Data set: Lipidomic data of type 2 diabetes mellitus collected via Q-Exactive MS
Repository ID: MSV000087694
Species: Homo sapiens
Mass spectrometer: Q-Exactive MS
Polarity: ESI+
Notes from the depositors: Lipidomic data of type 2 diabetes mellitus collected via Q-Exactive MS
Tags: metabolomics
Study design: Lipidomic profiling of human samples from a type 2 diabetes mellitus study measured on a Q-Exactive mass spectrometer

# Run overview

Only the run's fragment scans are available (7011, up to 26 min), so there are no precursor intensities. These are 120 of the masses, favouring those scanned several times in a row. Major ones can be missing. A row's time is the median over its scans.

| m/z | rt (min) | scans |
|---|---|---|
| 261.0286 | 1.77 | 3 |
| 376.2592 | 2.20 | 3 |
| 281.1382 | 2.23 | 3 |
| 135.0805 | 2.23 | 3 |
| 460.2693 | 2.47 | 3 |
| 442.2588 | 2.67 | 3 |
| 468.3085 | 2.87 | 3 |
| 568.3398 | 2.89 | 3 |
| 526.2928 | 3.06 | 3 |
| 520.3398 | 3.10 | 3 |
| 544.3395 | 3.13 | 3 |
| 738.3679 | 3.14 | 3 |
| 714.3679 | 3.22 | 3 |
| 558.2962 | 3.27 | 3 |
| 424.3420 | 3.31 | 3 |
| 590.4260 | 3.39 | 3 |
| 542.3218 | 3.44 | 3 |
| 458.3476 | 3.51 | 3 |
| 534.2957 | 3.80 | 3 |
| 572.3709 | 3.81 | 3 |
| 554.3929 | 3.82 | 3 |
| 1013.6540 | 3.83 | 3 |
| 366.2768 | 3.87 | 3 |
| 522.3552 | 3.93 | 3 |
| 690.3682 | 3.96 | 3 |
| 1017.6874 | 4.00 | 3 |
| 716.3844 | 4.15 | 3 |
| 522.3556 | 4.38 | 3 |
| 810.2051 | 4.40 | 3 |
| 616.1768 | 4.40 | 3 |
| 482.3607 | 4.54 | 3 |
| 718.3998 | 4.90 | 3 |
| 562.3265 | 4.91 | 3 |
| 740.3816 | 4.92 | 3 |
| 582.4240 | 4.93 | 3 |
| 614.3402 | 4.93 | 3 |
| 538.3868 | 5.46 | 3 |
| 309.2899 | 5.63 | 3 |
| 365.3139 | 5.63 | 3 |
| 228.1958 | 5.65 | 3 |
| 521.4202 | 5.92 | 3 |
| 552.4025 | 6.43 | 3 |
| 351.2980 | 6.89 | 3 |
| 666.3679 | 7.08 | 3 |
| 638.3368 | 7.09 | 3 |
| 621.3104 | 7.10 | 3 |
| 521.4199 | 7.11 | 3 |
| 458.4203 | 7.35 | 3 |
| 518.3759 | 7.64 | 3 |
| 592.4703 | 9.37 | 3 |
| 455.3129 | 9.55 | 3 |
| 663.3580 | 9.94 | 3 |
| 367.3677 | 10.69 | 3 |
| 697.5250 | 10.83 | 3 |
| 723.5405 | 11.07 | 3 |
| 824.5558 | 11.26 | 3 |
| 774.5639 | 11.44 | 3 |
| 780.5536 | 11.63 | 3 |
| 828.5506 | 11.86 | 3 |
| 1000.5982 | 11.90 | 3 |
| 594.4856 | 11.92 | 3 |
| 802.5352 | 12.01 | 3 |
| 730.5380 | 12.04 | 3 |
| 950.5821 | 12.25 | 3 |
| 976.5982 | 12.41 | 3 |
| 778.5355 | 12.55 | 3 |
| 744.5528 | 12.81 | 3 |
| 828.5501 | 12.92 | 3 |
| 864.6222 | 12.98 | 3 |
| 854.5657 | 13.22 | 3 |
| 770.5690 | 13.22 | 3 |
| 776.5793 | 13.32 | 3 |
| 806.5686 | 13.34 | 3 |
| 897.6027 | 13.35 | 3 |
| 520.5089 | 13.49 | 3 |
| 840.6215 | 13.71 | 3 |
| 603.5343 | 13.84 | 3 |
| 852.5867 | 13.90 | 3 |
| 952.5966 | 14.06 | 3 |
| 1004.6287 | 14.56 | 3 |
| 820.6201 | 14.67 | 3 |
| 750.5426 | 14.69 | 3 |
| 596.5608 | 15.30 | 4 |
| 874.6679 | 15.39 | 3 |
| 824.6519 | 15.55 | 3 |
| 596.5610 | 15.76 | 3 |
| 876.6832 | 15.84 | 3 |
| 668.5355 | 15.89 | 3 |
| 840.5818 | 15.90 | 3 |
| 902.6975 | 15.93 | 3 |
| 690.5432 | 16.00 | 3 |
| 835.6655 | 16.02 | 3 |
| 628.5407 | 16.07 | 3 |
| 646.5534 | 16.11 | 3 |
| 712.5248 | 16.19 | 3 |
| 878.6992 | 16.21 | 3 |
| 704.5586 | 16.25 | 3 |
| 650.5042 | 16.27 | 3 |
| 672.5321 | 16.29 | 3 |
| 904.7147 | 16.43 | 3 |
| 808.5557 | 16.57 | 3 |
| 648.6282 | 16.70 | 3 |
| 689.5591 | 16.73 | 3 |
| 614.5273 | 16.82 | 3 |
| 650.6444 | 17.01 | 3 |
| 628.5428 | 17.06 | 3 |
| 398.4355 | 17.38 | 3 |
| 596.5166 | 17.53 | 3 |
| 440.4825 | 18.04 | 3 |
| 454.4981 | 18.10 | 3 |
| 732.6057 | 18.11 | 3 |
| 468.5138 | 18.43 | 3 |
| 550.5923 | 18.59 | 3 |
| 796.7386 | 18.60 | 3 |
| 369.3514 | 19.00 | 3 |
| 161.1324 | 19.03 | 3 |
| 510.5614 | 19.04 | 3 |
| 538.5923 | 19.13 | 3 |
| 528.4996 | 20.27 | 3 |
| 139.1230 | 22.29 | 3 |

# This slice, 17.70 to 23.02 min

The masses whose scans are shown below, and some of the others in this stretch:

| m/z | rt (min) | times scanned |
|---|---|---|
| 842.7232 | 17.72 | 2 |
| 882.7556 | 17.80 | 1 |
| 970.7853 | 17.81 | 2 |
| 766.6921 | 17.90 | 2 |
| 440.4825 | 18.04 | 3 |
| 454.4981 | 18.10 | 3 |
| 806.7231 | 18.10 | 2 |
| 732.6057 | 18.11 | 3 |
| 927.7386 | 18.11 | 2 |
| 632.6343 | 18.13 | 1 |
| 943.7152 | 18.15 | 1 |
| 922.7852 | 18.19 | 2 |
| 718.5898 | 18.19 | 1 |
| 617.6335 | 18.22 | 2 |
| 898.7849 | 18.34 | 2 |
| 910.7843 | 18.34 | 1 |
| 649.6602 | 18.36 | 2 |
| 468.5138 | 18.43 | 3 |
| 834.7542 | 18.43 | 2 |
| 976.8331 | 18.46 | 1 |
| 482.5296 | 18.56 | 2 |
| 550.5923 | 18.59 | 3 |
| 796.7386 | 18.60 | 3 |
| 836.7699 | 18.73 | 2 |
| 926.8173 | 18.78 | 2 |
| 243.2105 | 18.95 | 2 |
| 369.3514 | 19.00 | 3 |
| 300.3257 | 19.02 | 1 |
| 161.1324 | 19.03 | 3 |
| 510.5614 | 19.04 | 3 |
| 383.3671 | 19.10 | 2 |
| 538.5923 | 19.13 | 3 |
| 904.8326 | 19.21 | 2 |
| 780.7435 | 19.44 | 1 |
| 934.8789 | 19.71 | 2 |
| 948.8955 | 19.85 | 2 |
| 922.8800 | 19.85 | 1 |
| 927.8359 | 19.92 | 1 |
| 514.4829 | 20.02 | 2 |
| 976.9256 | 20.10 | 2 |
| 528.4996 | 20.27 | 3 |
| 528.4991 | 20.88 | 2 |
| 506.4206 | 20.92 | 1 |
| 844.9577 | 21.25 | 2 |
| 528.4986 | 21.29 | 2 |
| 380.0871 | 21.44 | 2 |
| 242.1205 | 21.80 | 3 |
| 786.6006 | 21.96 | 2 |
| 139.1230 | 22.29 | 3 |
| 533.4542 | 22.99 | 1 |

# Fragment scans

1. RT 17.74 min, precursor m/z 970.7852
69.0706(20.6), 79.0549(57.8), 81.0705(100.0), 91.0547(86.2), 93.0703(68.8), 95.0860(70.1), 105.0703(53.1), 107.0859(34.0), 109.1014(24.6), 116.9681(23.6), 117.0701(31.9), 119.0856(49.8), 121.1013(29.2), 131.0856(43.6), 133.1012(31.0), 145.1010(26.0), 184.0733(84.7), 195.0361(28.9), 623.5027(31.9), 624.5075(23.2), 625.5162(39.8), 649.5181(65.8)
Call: Level 4: C63H104NO6+.
Peaks:
145.1010: C11H13+
133.1012: C10H13+
131.0856: C10H11+
121.1013: C9H13+
119.0856: C9H11+
117.0701: C9H9+
109.1014: C8H13+
107.0859: C8H11+
105.0703: C8H9+
95.0860: C7H11+
93.0703: C7H9+
91.0547: C7H7+
81.0705: C6H9+
79.0549: C6H7+
69.0706: C5H9+

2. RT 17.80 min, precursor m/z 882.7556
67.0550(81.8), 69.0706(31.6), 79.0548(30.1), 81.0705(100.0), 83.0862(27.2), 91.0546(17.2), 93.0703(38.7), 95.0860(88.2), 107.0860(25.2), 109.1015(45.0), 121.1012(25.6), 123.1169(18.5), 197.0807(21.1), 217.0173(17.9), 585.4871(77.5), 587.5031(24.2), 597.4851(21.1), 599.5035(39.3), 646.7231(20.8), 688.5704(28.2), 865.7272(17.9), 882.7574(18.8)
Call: The ion is C56H100NO6+. Likely class: Glycerolipids.
Peaks:
882.7574: precursor
646.7231: C45H92N+
599.5035: C39H67O4+
197.0807: C10H13O4+
123.1169: C9H15+
121.1012: C9H13+
109.1015: C8H13+
107.0860: C8H11+
95.0860: C7H11+
93.0703: C7H9+
91.0546: C7H7+
83.0862: C6H11+
81.0705: C6H9+
79.0548: C6H7+
69.0706: C5H9+
67.0550: C5H7+

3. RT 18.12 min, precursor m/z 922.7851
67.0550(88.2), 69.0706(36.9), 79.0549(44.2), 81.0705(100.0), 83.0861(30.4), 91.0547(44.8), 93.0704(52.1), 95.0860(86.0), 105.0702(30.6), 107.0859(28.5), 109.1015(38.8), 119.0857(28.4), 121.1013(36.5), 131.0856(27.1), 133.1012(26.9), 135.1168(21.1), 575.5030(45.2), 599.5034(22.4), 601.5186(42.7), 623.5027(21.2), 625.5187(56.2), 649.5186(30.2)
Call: Lipid: TG 56:7 (C59H100O6, [M+NH4]+).
Peaks:
599.5034: C39H67O4+
135.1168: C10H15+
133.1012: C10H13+
131.0856: C10H11+
121.1013: C9H13+
119.0857: C9H11+
109.1015: C8H13+
107.0859: C8H11+
105.0702: C8H9+
95.0860: C7H11+
93.0704: C7H9+
91.0547: C7H7+
83.0861: C6H11+
81.0705: C6H9+
79.0549: C6H7+
69.0706: C5H9+
67.0550: C5H7+

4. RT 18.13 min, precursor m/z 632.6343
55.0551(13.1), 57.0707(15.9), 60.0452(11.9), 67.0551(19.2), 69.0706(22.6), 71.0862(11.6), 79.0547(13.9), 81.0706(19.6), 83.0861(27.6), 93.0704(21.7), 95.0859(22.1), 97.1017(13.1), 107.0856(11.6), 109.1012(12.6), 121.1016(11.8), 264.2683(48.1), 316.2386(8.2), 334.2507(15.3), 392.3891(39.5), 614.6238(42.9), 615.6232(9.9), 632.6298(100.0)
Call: Lipid: Cer 18:1;O2/24:0 (C42H83NO3, [M+H-H2O]+).
Peaks:
632.6298: precursor
614.6238: C42H80NO+ loss of H2O
392.3891: C26H50NO+
121.1016: C9H13+
109.1012: C8H13+
107.0856: C8H11+
97.1017: C7H13+
95.0859: C7H11+
93.0704: C7H9+
83.0861: C6H11+
81.0706: C6H9+
79.0547: C6H7+
71.0862: C5H11+
69.0706: C5H9+
67.0551: C5H7+
60.0452: C2H6NO+
57.0707: C4H9+
55.0551: C4H7+

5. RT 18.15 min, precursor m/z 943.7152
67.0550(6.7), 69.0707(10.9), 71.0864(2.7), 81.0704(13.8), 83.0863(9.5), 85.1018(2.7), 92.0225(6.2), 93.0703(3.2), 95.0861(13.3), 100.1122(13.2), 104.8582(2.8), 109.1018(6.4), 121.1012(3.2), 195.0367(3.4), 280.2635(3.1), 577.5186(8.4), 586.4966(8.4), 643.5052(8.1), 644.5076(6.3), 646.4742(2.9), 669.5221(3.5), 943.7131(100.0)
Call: Comes out with scan 3, and together they fit one molecule, C59H100O6, as [M+NH4]+ there and [M+K]+ here. That would make the ion C59H100KO6+.
Peaks:
943.7131: precursor
669.5221: C41H74KO4+
646.4742: C41H67KO3+•
586.4966: C38H66O4+•
121.1012: C9H13+
109.1018: C8H13+
95.0861: C7H11+
93.0703: C7H9+
85.1018: C6H13+
83.0863: C6H11+
81.0704: C6H9+
71.0864: C5H11+
69.0707: C5H9+
67.0550: C5H7+

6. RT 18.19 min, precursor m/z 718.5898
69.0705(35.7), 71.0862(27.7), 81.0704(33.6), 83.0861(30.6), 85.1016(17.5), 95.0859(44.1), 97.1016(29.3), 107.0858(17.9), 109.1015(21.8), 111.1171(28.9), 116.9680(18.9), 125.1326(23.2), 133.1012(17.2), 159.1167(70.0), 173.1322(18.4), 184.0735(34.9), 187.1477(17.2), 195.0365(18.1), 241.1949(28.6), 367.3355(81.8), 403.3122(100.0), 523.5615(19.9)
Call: Fragments with one fitting formula: 133.1012 C10H13+, 125.1326 C9H17+, 111.1171 C8H15+, 109.1015 C8H13+, 107.0858 C8H11+, 97.1016 C7H13+, 95.0859 C7H11+, 85.1016 C6H13+, 83.0861 C6H11+, 81.0704 C6H9+, 71.0862 C5H11+, 69.0705 C5H9+.

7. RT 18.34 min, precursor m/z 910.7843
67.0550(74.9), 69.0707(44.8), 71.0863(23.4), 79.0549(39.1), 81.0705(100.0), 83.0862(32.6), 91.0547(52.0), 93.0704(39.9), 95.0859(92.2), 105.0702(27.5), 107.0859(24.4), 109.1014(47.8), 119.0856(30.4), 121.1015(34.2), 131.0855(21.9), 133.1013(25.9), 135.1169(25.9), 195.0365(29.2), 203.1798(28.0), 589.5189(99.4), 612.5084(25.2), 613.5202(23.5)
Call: C58H104NO6+; most likely C58H100O6 as [M+NH4]+. No structure assigned. Likely class: Glycerolipids.
Peaks:
613.5202: C40H69O4+
203.1798: C15H23+
135.1169: C10H15+
133.1013: C10H13+
131.0855: C10H11+
121.1015: C9H13+
119.0856: C9H11+
109.1014: C8H13+
107.0859: C8H11+
105.0702: C8H9+
95.0859: C7H11+
93.0704: C7H9+
91.0547: C7H7+
83.0862: C6H11+
81.0705: C6H9+
79.0549: C6H7+
71.0863: C5H11+
69.0707: C5H9+
67.0550: C5H7+

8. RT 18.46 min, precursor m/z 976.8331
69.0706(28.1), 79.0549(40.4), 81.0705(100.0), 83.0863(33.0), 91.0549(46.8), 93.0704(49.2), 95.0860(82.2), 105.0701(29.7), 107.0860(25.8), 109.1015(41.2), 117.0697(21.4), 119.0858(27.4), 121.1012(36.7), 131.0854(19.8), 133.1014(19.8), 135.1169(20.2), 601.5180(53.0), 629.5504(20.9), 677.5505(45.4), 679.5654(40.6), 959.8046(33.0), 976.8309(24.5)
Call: [M+NH4]+ of TG 60:8, C63H106O6 (rule-based lipid annotation).
Peaks:
976.8309: precursor
677.5505: C45H73O4+
629.5504: C41H73O4+
135.1169: C10H15+
133.1014: C10H13+
131.0854: C10H11+
121.1012: C9H13+
119.0858: C9H11+
117.0697: C9H9+
109.1015: C8H13+
107.0860: C8H11+
105.0701: C8H9+
95.0860: C7H11+
93.0704: C7H9+
91.0549: C7H7+
83.0863: C6H11+
81.0705: C6H9+
79.0549: C6H7+
69.0706: C5H9+

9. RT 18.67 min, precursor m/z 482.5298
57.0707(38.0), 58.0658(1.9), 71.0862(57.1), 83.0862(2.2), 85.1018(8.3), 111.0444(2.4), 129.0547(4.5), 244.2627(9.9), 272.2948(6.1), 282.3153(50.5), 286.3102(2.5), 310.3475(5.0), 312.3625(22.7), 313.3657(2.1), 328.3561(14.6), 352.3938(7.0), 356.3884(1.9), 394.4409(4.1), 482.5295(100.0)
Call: The ion is C32H68NO+.
Peaks:
482.5295: precursor
394.4409: C27H56N+ loss of C5H12O
352.3938: C24H50N+
312.3625: C21H46N+
310.3475: C21H44N+
272.2948: C17H38NO+
85.1018: C6H13+
71.0862: C5H11+
57.0707: C4H9+

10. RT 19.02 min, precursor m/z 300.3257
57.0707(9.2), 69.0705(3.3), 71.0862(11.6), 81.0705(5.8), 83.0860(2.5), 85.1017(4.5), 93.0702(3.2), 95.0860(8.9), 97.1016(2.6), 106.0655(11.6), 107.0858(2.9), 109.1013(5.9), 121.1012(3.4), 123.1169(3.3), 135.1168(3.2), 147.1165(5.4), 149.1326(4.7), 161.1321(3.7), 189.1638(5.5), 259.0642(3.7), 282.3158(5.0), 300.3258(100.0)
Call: The ion is C19H42NO+. Possibly formed in the source.
Peaks:
300.3258: precursor
282.3158: C19H40N+ loss of H2O
123.1169: C9H15+
109.1013: C8H13+
97.1016: C7H13+
95.0860: C7H11+
85.1017: C6H13+
83.0860: C6H11+
81.0705: C6H9+
71.0862: C5H11+
69.0705: C5H9+
57.0707: C4H9+

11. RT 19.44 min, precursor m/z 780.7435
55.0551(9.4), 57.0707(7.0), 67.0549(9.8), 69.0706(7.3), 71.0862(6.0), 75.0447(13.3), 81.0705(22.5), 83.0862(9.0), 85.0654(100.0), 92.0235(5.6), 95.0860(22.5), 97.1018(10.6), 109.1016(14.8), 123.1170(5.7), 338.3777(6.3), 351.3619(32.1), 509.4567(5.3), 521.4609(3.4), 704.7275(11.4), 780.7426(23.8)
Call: The ion is C49H98NO5+.
Peaks:
780.7426: precursor
509.4567: C32H61O4+
123.1170: C9H15+
109.1016: C8H13+
97.1018: C7H13+
95.0860: C7H11+
85.0654: C5H9O+
83.0862: C6H11+
81.0705: C6H9+
75.0447: C3H7O2+
71.0862: C5H11+
69.0706: C5H9+
67.0549: C5H7+
57.0707: C4H9+
55.0551: C4H7+

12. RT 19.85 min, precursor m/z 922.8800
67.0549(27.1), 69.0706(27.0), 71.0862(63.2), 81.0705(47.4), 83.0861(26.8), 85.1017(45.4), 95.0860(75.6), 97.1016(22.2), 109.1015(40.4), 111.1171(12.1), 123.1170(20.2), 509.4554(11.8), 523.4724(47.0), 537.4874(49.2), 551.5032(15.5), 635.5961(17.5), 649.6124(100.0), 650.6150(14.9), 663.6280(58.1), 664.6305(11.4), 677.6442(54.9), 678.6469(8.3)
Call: triacylglycerol; TG 55:0; C58H112O6; [M+NH4]+.
Peaks:
677.6442: C44H85O4+
523.4724: C33H63O4+
123.1170: C9H15+
111.1171: C8H15+
109.1015: C8H13+
97.1016: C7H13+
95.0860: C7H11+
85.1017: C6H13+
83.0861: C6H11+
81.0705: C6H9+
71.0862: C5H11+
69.0706: C5H9+
67.0549: C5H7+

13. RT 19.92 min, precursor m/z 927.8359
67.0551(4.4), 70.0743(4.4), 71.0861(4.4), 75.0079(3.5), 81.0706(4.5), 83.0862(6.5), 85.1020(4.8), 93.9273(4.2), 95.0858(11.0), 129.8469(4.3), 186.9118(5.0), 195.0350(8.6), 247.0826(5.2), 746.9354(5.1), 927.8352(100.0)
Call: Appears at about the same time as scan 12, and together they fit one molecule, C58H112O6, as [M+NH4]+ there and [M+Na]+ here. From this scan alone: Ion formula probably C60H111O6+. This scan alone may not settle the call.
Peaks:
927.8352: precursor
95.0858: C7H11+
85.1020: C6H13+
83.0862: C6H11+
81.0706: C6H9+
75.0079: C2H3O3+
71.0861: C5H11+
67.0551: C5H7+
Possible structures for C60H114O8 [M+H-2H2O]+ (probability):
Sorbitan tristearate, CCCCCCCCCCCCCCCCCC(=O)OCC(OC(=O)CCCCCCCCCCCCCCCCC)C1OCC(O)C1OC(=O)CCCCCCCCCCCCCCCCC 14%
none of these 86%

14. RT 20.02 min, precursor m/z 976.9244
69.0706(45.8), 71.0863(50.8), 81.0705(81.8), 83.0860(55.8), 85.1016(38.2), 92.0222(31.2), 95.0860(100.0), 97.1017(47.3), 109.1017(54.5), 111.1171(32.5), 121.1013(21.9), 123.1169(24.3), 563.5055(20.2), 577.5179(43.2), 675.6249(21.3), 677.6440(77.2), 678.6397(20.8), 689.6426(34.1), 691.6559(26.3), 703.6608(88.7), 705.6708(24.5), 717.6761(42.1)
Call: The ion is C62H122NO6+. Likely class: Glycerolipids.
Peaks:
717.6761: C47H89O4+
703.6608: C46H87O4+
678.6397: C43H84NO4+
563.5055: C36H67O4+
123.1169: C9H15+
121.1013: C9H13+
111.1171: C8H15+
109.1017: C8H13+
97.1017: C7H13+
95.0860: C7H11+
85.1016: C6H13+
83.0860: C6H11+
81.0705: C6H9+
71.0863: C5H11+
69.0706: C5H9+

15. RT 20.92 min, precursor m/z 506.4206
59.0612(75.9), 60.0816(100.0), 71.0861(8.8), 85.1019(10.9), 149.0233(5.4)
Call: Ion formula probably C31H56NO4+. The call may need more than this one scan.
Peaks:
149.0233: C8H5O3+
85.1019: C6H13+
71.0861: C5H11+

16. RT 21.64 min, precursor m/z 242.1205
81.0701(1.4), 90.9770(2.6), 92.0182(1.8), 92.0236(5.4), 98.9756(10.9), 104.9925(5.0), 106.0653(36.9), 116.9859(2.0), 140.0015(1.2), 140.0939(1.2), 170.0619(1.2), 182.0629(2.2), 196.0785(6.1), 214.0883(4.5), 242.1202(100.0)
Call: Mass differences fit C2H6O to 196.0785. Fragments with one fitting formula: 106.0653 C7H8N+.

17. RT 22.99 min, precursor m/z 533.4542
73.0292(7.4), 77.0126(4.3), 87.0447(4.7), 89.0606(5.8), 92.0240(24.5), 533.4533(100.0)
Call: C32H62NaO4+; most likely C32H62O4 as [M+Na]+. No structure assigned. Likely class: Fatty Acyls. This ion alone may not settle the call.
Peaks:
533.4533: precursor
87.0447: C4H7O2+
73.0292: C3H5O2+

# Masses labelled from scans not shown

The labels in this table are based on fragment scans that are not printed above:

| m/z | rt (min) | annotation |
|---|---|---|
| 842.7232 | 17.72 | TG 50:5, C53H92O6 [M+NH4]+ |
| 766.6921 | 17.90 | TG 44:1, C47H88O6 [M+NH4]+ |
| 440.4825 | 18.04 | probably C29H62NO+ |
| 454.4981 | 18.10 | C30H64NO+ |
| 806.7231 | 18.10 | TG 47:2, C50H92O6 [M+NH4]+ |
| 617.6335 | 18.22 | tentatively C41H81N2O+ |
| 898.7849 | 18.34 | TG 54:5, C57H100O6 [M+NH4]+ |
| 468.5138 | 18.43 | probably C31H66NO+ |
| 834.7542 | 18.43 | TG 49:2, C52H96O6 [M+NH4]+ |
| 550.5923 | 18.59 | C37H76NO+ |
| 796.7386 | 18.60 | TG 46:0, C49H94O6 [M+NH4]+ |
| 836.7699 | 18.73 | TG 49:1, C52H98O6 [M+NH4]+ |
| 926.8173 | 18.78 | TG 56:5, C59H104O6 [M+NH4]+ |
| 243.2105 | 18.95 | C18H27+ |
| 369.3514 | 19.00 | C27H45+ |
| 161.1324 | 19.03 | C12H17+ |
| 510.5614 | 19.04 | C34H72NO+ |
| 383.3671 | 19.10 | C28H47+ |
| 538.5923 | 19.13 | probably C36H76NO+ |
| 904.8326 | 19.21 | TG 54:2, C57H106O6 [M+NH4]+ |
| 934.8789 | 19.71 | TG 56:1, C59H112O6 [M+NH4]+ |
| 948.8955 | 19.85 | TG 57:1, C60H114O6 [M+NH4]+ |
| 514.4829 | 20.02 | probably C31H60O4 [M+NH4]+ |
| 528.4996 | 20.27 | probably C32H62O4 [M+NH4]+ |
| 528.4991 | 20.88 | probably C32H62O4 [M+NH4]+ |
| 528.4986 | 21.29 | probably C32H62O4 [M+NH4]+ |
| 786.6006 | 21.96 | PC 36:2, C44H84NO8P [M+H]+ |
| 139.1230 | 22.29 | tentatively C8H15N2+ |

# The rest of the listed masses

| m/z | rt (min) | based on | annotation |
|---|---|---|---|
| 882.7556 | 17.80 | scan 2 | C56H100NO6+ |
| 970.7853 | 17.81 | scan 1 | C63H104NO6+ |
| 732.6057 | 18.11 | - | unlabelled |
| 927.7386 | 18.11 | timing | probably [M+Na]+ of the molecule that gives 922.7852 (TG 56:7) |
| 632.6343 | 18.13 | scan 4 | Cer 18:1;O2/24:0, C42H83NO3 [M+H-H2O]+ |
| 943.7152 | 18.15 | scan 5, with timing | probably [M+K]+ of the molecule that gives 922.7852 (TG 56:7) |
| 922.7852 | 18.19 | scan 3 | TG 56:7, C59H100O6 [M+NH4]+ |
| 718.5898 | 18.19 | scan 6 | unlabelled |
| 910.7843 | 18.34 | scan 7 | probably C58H100O6 [M+NH4]+ |
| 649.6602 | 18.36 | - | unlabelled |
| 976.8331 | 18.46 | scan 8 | TG 60:8, C63H106O6 [M+NH4]+ |
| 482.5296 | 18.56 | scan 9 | C32H68NO+ |
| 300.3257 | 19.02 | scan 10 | probably C19H42NO+ |
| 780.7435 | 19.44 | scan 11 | C49H98NO5+ |
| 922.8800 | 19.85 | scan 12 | TG 55:0, C58H112O6 [M+NH4]+ |
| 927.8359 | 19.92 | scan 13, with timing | tentatively C60H111O6+, though it may just be [M+Na]+ of the molecule that gives 922.8800 (TG 55:0) |
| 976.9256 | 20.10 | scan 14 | C62H122NO6+ |
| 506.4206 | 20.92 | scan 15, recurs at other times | tentatively C31H56NO4+ (perhaps background, or a peak's tail) |
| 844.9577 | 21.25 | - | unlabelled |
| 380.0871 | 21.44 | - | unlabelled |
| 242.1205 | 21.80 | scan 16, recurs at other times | unlabelled (perhaps background, or a peak's tail) |
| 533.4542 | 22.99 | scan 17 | probably C32H62O4 [M+Na]+ |

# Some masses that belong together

- At 18.19 min, 3 masses probably come from one molecule, TG 56:7 (C59H100O6): 922.7852 [M+NH4]+, 927.7386 [M+Na]+ and 943.7152 [M+K]+.